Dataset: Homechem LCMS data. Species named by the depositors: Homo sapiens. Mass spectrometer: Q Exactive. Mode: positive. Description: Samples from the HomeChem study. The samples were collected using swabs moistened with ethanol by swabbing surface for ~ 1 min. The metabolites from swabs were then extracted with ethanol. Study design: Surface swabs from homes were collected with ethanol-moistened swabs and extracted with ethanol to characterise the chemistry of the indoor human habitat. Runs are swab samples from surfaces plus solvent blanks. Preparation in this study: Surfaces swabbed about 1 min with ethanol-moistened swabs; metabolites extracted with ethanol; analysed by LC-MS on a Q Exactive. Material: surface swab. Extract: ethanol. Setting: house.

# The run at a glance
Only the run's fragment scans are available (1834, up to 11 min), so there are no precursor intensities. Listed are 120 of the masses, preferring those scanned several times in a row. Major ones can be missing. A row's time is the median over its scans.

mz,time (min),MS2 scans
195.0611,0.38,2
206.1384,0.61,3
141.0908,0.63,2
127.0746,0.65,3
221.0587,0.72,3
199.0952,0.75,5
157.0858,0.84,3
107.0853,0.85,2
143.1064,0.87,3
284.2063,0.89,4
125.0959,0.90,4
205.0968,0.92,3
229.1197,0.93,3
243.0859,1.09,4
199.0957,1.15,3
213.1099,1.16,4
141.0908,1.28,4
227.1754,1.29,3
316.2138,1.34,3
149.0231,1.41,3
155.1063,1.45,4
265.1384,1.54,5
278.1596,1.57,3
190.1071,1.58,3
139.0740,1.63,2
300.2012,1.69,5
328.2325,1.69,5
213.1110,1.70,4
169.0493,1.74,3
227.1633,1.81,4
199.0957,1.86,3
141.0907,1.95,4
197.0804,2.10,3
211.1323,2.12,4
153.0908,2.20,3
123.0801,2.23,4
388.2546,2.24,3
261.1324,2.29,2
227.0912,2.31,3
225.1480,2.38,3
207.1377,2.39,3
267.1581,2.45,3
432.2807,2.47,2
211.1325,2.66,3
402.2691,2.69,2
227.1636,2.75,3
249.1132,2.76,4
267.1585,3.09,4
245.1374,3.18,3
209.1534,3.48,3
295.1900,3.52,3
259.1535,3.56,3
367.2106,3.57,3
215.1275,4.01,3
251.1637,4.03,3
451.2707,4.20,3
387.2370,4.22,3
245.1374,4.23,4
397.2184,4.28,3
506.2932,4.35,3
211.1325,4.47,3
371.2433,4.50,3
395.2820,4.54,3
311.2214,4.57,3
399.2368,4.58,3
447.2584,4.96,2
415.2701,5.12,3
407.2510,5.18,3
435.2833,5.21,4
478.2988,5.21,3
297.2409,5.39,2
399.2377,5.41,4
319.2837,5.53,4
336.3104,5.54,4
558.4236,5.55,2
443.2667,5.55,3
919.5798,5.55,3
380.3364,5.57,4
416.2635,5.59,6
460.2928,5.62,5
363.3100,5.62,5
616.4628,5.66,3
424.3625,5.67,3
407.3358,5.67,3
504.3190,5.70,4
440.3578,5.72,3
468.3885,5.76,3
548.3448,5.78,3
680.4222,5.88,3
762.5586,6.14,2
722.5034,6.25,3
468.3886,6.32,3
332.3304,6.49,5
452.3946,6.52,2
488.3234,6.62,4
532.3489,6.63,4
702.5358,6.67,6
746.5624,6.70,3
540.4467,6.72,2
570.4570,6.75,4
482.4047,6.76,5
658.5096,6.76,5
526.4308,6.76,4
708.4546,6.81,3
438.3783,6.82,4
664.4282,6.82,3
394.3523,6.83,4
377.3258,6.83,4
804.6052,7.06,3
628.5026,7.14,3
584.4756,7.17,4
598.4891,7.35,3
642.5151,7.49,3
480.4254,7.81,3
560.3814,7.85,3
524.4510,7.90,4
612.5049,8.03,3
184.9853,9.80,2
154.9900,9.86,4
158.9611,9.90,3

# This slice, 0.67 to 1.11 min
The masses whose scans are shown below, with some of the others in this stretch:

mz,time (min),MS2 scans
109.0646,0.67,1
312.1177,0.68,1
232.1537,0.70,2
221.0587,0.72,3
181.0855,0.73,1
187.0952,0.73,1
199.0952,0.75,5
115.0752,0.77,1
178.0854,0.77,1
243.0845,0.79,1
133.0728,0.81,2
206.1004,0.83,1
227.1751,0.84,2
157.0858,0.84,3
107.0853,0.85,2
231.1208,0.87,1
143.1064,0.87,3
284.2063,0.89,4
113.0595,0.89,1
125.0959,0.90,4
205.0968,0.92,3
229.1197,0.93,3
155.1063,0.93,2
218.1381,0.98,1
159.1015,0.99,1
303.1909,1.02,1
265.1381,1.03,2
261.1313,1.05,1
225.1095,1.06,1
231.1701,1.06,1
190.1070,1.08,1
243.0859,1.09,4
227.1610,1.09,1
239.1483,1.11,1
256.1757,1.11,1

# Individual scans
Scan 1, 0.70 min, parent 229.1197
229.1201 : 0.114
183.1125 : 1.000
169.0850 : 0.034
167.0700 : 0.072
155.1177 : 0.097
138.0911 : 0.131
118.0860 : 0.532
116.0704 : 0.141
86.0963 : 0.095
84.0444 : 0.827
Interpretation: Fragments with one fitting formula: 155.1177 C8H15N2O+, 138.0911 C8H12NO+, 118.0860 C5H12NO2+, 116.0704 C5H10NO2+, 86.0963 C5H12N+, 84.0444 C4H6NO+.

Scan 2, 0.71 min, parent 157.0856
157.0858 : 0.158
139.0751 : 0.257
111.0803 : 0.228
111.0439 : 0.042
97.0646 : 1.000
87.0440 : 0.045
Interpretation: Ion formula C8H13O3+; adduct and structure open. (p = 1.00).
Fragment ions:
87.0440 C4H7O2+ (C4H6O lost)
97.0646 C6H9O+ (C2H4O2 lost)
111.0439 C6H7O2+ (C2H6O lost)
111.0803 C7H11O+ (CH2O2 lost)
139.0751 C8H11O2+ (H2O lost)
157.0858 precursor

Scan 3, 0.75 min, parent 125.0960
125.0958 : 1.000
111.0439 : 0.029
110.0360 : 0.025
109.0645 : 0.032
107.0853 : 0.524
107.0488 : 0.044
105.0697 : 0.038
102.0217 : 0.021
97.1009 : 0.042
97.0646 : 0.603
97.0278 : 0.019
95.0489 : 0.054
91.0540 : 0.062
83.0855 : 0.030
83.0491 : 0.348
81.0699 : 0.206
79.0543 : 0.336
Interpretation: Ion formula C8H13O+; adduct and structure open. (p = 1.00). Class: Organooxygen compounds.
Fragment ions:
79.0543 C6H7+ (C2H6O lost)
81.0699 C6H9+ (C2H4O lost)
83.0491 C5H7O+ (C3H6 lost)
83.0855 C6H11+ (C2H2O lost)
91.0540 C7H7+
95.0489 C6H7O+ (C2H6 lost)
97.0646 C6H9O+ (C2H4 lost)
97.1009 C7H13+ (CO lost)
107.0853 C8H11+ (H2O lost)
109.0645 C7H9O+ (CH4 lost)
125.0958 precursor

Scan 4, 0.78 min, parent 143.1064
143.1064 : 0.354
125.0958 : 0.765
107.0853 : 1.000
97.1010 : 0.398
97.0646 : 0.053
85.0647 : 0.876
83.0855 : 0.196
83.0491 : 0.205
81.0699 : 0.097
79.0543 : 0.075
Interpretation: Ion C8H15O2+, likely [M+H]+ of C8H14O2; structure open. (p = 0.80).
Fragment ions:
79.0543 C6H7+
81.0699 C6H9+ (C2H6O2 lost)
83.0491 C5H7O+ (C3H8O lost)
83.0855 C6H11+ (C2H4O2 lost)
85.0647 C5H9O+ (C3H6O lost)
97.0646 C6H9O+ (C2H6O lost)
97.1010 C7H13+ (CH2O2 lost)
107.0853 C8H11+ (2 H2O lost)
125.0958 C8H13O+ (H2O lost)
143.1064 precursor

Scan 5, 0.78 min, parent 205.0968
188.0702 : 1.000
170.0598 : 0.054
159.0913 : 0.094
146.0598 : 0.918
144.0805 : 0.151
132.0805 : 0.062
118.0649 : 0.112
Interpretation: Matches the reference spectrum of Tryptophan. Formula C11H12N2O2, ion [M+H]+, structure NC(Cc1c[nH]c2ccccc12)C(=O)O. Alternative with the same formula: O=C(O)CNCc1c[nH]c2ccccc12. Class: Organoheterocyclic compounds > Indoles and derivatives.
Fragment ions:
118.0649 C8H8N+ (C3H5NO2 lost)
132.0805 C9H10N+ (C2H3NO2 lost)
144.0805 C10H10N+ (CH3NO2 lost)
146.0598 C9H8NO+ (C2H5NO lost)
159.0913 C10H11N2+ (CH2O2 lost)
170.0598 C11H8NO+ (H2O + NH3 lost)
188.0702 C11H10NO2+ (NH3 lost)

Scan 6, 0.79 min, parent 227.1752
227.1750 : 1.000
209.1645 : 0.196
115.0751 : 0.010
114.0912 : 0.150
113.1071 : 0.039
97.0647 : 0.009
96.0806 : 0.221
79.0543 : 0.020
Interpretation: Ion formula C12H23N2O2+; adduct and structure open. (p = 0.99).
Fragment ions:
79.0543 C6H7+
96.0806 C6H10N+
97.0647 C6H9O+
113.1071 C6H13N2+
114.0912 C6H12NO+
115.0751 C6H11O2+
209.1645 C12H21N2O+ (H2O lost)
227.1750 precursor

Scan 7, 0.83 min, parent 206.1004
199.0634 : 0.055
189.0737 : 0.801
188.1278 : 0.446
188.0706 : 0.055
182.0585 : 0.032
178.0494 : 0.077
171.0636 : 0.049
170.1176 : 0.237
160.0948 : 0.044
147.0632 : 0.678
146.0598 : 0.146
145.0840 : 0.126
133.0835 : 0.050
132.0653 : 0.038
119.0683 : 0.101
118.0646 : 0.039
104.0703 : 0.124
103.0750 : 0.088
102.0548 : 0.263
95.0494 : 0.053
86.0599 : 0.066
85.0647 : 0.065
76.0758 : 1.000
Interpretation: Ion formula C11H13N2O2+; adduct and structure open. The selected precursor is its M+1 isotope peak.

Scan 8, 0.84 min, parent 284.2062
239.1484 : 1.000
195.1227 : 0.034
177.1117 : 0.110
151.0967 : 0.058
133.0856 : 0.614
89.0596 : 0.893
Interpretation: [M+NH4]+ of C12H26O6; best candidate, uncertain: 3,6,9,12,15-Pentaoxaheptadecan-1-ol, CCOCCOCCOCCOCCOCCO. (p = 0.55). Class: Organooxygen compounds.
Chance of each structure for C12H26O6 [M+NH4]+:
3,6,9,12,15-Pentaoxaheptadecan-1-ol, CCOCCOCCOCCOCCOCCO: 55%
not listed: 45%
Fragment ions:
89.0596 C4H9O2+
133.0856 C6H13O3+
151.0967 C6H15O4+
239.1484 C10H23O6+ (C2H7N lost)

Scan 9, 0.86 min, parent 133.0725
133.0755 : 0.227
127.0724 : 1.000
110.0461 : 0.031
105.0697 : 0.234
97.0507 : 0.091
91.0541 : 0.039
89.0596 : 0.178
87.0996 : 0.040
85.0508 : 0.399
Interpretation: Fragments with one fitting formula: 89.0596 C4H9O2+.

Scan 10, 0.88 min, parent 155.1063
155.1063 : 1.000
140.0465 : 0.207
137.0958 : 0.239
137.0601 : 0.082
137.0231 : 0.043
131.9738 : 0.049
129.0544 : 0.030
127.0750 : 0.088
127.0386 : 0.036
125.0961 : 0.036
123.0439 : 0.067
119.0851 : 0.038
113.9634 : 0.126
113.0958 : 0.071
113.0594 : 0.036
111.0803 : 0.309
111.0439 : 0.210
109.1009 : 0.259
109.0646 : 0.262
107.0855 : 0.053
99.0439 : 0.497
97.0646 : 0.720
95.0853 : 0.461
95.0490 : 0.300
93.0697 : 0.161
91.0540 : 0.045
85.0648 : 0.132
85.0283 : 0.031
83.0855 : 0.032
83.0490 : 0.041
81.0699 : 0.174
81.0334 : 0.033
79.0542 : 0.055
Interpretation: Ion C9H15O2+, likely [M+H]+ of C9H14O2; structure open. (p = 0.85).
Fragment ions:
79.0542 C6H7+ (C3H8O2 lost)
81.0334 C5H5O+ (C4H10O lost)
81.0699 C6H9+ (C3H6O2 lost)
83.0490 C5H7O+ (C4H8O lost)
83.0855 C6H11+ (C3H4O2 lost)
85.0283 C4H5O2+ (C5H10 lost)
85.0648 C5H9O+ (C4H6O lost)
91.0540 C7H7+
93.0697 C7H9+ (C2H6O2 lost)
95.0490 C6H7O+ (C3H8O lost)
95.0853 C7H11+ (C2H4O2 lost)
97.0646 C6H9O+ (C3H6O lost)
99.0439 C5H7O2+ (C4H8 lost)
107.0855 C8H11+ (CH4O2 lost)
109.0646 C7H9O+ (C2H6O lost)
109.1009 C8H13+ (CH2O2 lost)
111.0439 C6H7O2+ (C3H8 lost)
111.0803 C7H11O+ (C2H4O lost)
113.0594 C6H9O2+ (C3H6 lost)
113.0958 C7H13O+ (C2H2O lost)
119.0851 C9H11+ (2 H2O lost)
125.0961 C8H13O+ (CH2O lost)
127.0750 C7H11O2+ (C2H4 lost)
137.0958 C9H13O+ (H2O lost)
155.1063 precursor

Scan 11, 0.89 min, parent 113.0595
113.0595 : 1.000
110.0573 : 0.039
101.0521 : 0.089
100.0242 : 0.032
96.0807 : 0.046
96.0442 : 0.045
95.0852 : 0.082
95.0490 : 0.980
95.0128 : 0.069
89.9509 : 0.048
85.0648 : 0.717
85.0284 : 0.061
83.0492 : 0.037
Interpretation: Ion C6H9O2+, likely [M+H]+ of C6H8O2; structure open. (p = 0.92).
Chance of each structure for C6H8O2 [M+H]+:
3-Methyl-1,2-cyclopentanedione, CC1CCC(=O)C1=O: 13%
4-methyl-2-oxopent-3-enal, CC(C)=CC(=O)C=O: 6%
2-methylpent-2-enedial, CC(C=O)=CCC=O: 3%
not listed: 78%
Fragment ions:
85.0284 C4H5O2+ (C2H4 lost)
85.0648 C5H9O+ (CO lost)
95.0490 C6H7O+ (H2O lost)
113.0595 precursor

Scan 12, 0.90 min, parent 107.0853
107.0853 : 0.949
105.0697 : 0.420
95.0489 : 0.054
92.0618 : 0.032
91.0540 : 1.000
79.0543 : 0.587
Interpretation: Appears at about the same time as scan 4, and together they fit one molecule, C8H14O2, as [M+H]+ there and [M+H-2H2O]+ here. The ion is then C8H11+.
Chance of each structure for C8H12O [M+H-H2O]+:
2,5-dimethylcyclohexa-2,4-dien-1-ol, CC1=CC=C(C)C(O)C1: 7%
1,5-dimethylcyclohexa-2,4-dien-1-ol, CC1=CC=CC(C)(O)C1: 6%
1,4-dimethylcyclohexa-2,4-dien-1-ol, CC1=CCC(C)(O)C=C1: 5%
not listed: 82%
Fragment ions:
79.0543 C6H7+ (C2H4 lost)
91.0540 C7H7+ (CH4 lost)
107.0853 precursor

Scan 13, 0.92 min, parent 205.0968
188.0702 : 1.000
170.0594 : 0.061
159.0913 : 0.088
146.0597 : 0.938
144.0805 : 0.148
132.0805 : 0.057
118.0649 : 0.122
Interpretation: Tryptophan, C11H12N2O2, [M+H]+, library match (level 2). SMILES NC(Cc1c[nH]c2ccccc12)C(=O)O Could also be O=C(O)CNCc1c[nH]c2ccccc12. (Organoheterocyclic compounds > Indoles and derivatives).
Fragment ions:
118.0649 C8H8N+ (C3H5NO2 lost)
132.0805 C9H10N+ (C2H3NO2 lost)
144.0805 C10H10N+ (CH3NO2 lost)
146.0597 C9H8NO+ (C2H5NO lost)
159.0913 C10H11N2+ (CH2O2 lost)
170.0594 C11H8NO+ (H2O + NH3 lost)
188.0702 C11H10NO2+ (NH3 lost)

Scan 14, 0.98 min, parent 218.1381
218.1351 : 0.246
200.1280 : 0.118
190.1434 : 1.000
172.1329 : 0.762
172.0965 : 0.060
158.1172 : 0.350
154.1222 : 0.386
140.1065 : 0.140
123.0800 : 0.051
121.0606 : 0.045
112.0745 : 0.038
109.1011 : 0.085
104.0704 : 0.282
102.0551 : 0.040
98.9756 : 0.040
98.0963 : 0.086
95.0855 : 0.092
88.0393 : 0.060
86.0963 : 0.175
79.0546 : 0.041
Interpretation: Ion formula C10H20NO4+; adduct and structure open. (p = 1.00). Class: Carboxylic acids and derivatives.
Fragment ions:
79.0546 C6H7+
86.0963 C5H12N+
88.0393 C3H6NO2+
95.0855 C7H11+
98.0963 C6H12N+
102.0551 C4H8NO2+
104.0704 C4H10NO2+
109.1011 C8H13+
123.0800 C8H11O+
140.1065 C8H14NO+ (C2H6O3 lost)
154.1222 C9H16NO+ (CH2O2 + H2O lost)
158.1172 C8H16NO2+ (C2H4O2 lost)
172.0965 C8H14NO3+ (C2H6O lost)
172.1329 C9H18NO2+ (CH2O2 lost)
190.1434 C9H20NO3+ (CO lost)
200.1280 C10H18NO3+ (H2O lost)

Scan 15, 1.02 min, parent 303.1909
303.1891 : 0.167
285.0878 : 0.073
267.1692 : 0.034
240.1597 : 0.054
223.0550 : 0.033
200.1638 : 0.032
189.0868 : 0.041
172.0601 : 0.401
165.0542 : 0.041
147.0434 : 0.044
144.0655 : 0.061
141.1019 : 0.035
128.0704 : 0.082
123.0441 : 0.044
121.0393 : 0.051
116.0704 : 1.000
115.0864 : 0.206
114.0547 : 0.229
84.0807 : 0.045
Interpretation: Ion C14H27N2O5+, likely [M+H]+ of C14H26N2O5; structure open. (p = 0.95). Class: Carboxylic acids and derivatives.
Fragment ions:
84.0807 C5H10N+
114.0547 C5H8NO2+
115.0864 C5H11N2O+
116.0704 C5H10NO2+
121.0393 C6H5N2O+
123.0441 C7H7O2+
128.0704 C6H10NO2+
144.0655 C6H10NO3+
147.0434 C9H7O2+
165.0542 C9H9O3+
172.0601 C7H10NO4+
189.0868 C7H13N2O4+
240.1597 C13H22NO3+ (CH5NO2 lost)
303.1891 precursor

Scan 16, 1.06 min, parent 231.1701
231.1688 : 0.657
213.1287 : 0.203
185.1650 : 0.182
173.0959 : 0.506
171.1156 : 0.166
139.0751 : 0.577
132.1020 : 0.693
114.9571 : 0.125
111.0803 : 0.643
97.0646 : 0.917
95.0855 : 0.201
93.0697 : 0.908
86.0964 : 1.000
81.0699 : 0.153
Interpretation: Ion C11H23N2O3+, likely [M+H]+ of C11H22N2O3; structure open. (p = 0.89). Class: Carboxylic acids and derivatives.
Chance of each structure for C11H22N2O3 [M+H]+:
2-(5-aminopentanoylamino)-4-methylpentanoic acid, CC(C)CC(NC(=O)CCCCN)C(=O)O: 38%
Valylleucine, CC(C)CC(NC(=O)C(N)C(C)C)C(=O)O: 3%
not listed: 59%
Fragment ions:
81.0699 C6H9+
86.0964 C5H12N+
93.0697 C7H9+
95.0855 C7H11+
97.0646 C6H9O+
111.0803 C7H11O+
132.1020 C6H14NO2+ (C5H9NO lost)
139.0751 C8H11O2+
185.1650 C10H21N2O+ (CH2O2 lost)
231.1688 precursor

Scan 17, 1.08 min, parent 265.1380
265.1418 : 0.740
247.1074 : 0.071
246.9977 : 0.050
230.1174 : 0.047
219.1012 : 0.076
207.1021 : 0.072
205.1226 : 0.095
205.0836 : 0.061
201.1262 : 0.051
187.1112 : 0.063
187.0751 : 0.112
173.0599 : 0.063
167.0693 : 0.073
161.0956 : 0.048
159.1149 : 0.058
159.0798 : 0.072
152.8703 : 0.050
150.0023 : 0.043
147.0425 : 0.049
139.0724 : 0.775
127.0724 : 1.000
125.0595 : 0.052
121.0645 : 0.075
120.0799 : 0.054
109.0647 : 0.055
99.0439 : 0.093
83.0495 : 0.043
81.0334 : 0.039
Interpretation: Fragments with one fitting formula: 121.0645 C8H9O+, 120.0799 C8H10N+, 109.0647 C7H9O+, 99.0439 C5H7O2+.

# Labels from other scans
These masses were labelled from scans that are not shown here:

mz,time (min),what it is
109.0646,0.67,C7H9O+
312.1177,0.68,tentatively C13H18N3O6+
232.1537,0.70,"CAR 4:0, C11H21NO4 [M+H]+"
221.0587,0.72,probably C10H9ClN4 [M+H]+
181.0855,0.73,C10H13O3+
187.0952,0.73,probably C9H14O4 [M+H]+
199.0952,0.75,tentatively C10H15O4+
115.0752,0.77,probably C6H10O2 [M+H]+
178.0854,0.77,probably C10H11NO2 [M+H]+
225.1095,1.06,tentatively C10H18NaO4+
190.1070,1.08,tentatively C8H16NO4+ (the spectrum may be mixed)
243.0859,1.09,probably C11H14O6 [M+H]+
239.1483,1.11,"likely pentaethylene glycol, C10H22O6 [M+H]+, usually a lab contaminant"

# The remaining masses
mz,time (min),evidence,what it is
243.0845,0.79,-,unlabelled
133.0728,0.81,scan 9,unlabelled
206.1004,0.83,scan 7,perhaps an isotope peak of C11H13N2O2+
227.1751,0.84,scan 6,C12H23N2O2+
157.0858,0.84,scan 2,C8H13O3+
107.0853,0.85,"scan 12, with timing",probably [M+H-2H2O]+ of the molecule that gives 143.1064 (C8H14O2)
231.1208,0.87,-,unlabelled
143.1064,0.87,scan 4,probably C8H14O2 [M+H]+
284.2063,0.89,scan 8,"tentatively 3,6,9,12,15-Pentaoxaheptadecan-1-ol, C12H26O6 [M+NH4]+, usually a lab contaminant"
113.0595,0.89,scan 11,probably C6H8O2 [M+H]+
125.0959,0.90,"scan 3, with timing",probably [M+H-H2O]+ of the molecule that gives 143.1064 (C8H14O2)
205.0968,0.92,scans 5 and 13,"putatively Tryptophan or an isomer, C11H12N2O2 [M+H]+"
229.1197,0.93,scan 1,unlabelled
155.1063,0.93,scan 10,probably C9H14O2 [M+H]+
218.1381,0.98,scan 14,C10H20NO4+
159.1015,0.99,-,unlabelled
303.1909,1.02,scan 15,probably C14H26N2O5 [M+H]+
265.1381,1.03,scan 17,unlabelled
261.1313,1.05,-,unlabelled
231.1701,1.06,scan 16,probably C11H22N2O3 [M+H]+
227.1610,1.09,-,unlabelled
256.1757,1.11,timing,"probably [M+NH4]+ of the molecule that gives 239.1483 (likely pentaethylene glycol), usually a lab contaminant"

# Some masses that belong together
- At 0.87 min, 3 masses probably come from one molecule, C8H14O2: 143.1064 [M+H]+, 125.0959 [M+H-H2O]+ and 107.0853 [M+H-2H2O]+.
- At 1.11 min, 2 masses probably come from one molecule, likely pentaethylene glycol (C10H22O6), usually a lab contaminant: 239.1483 [M+H]+ and 256.1757 [M+NH4]+.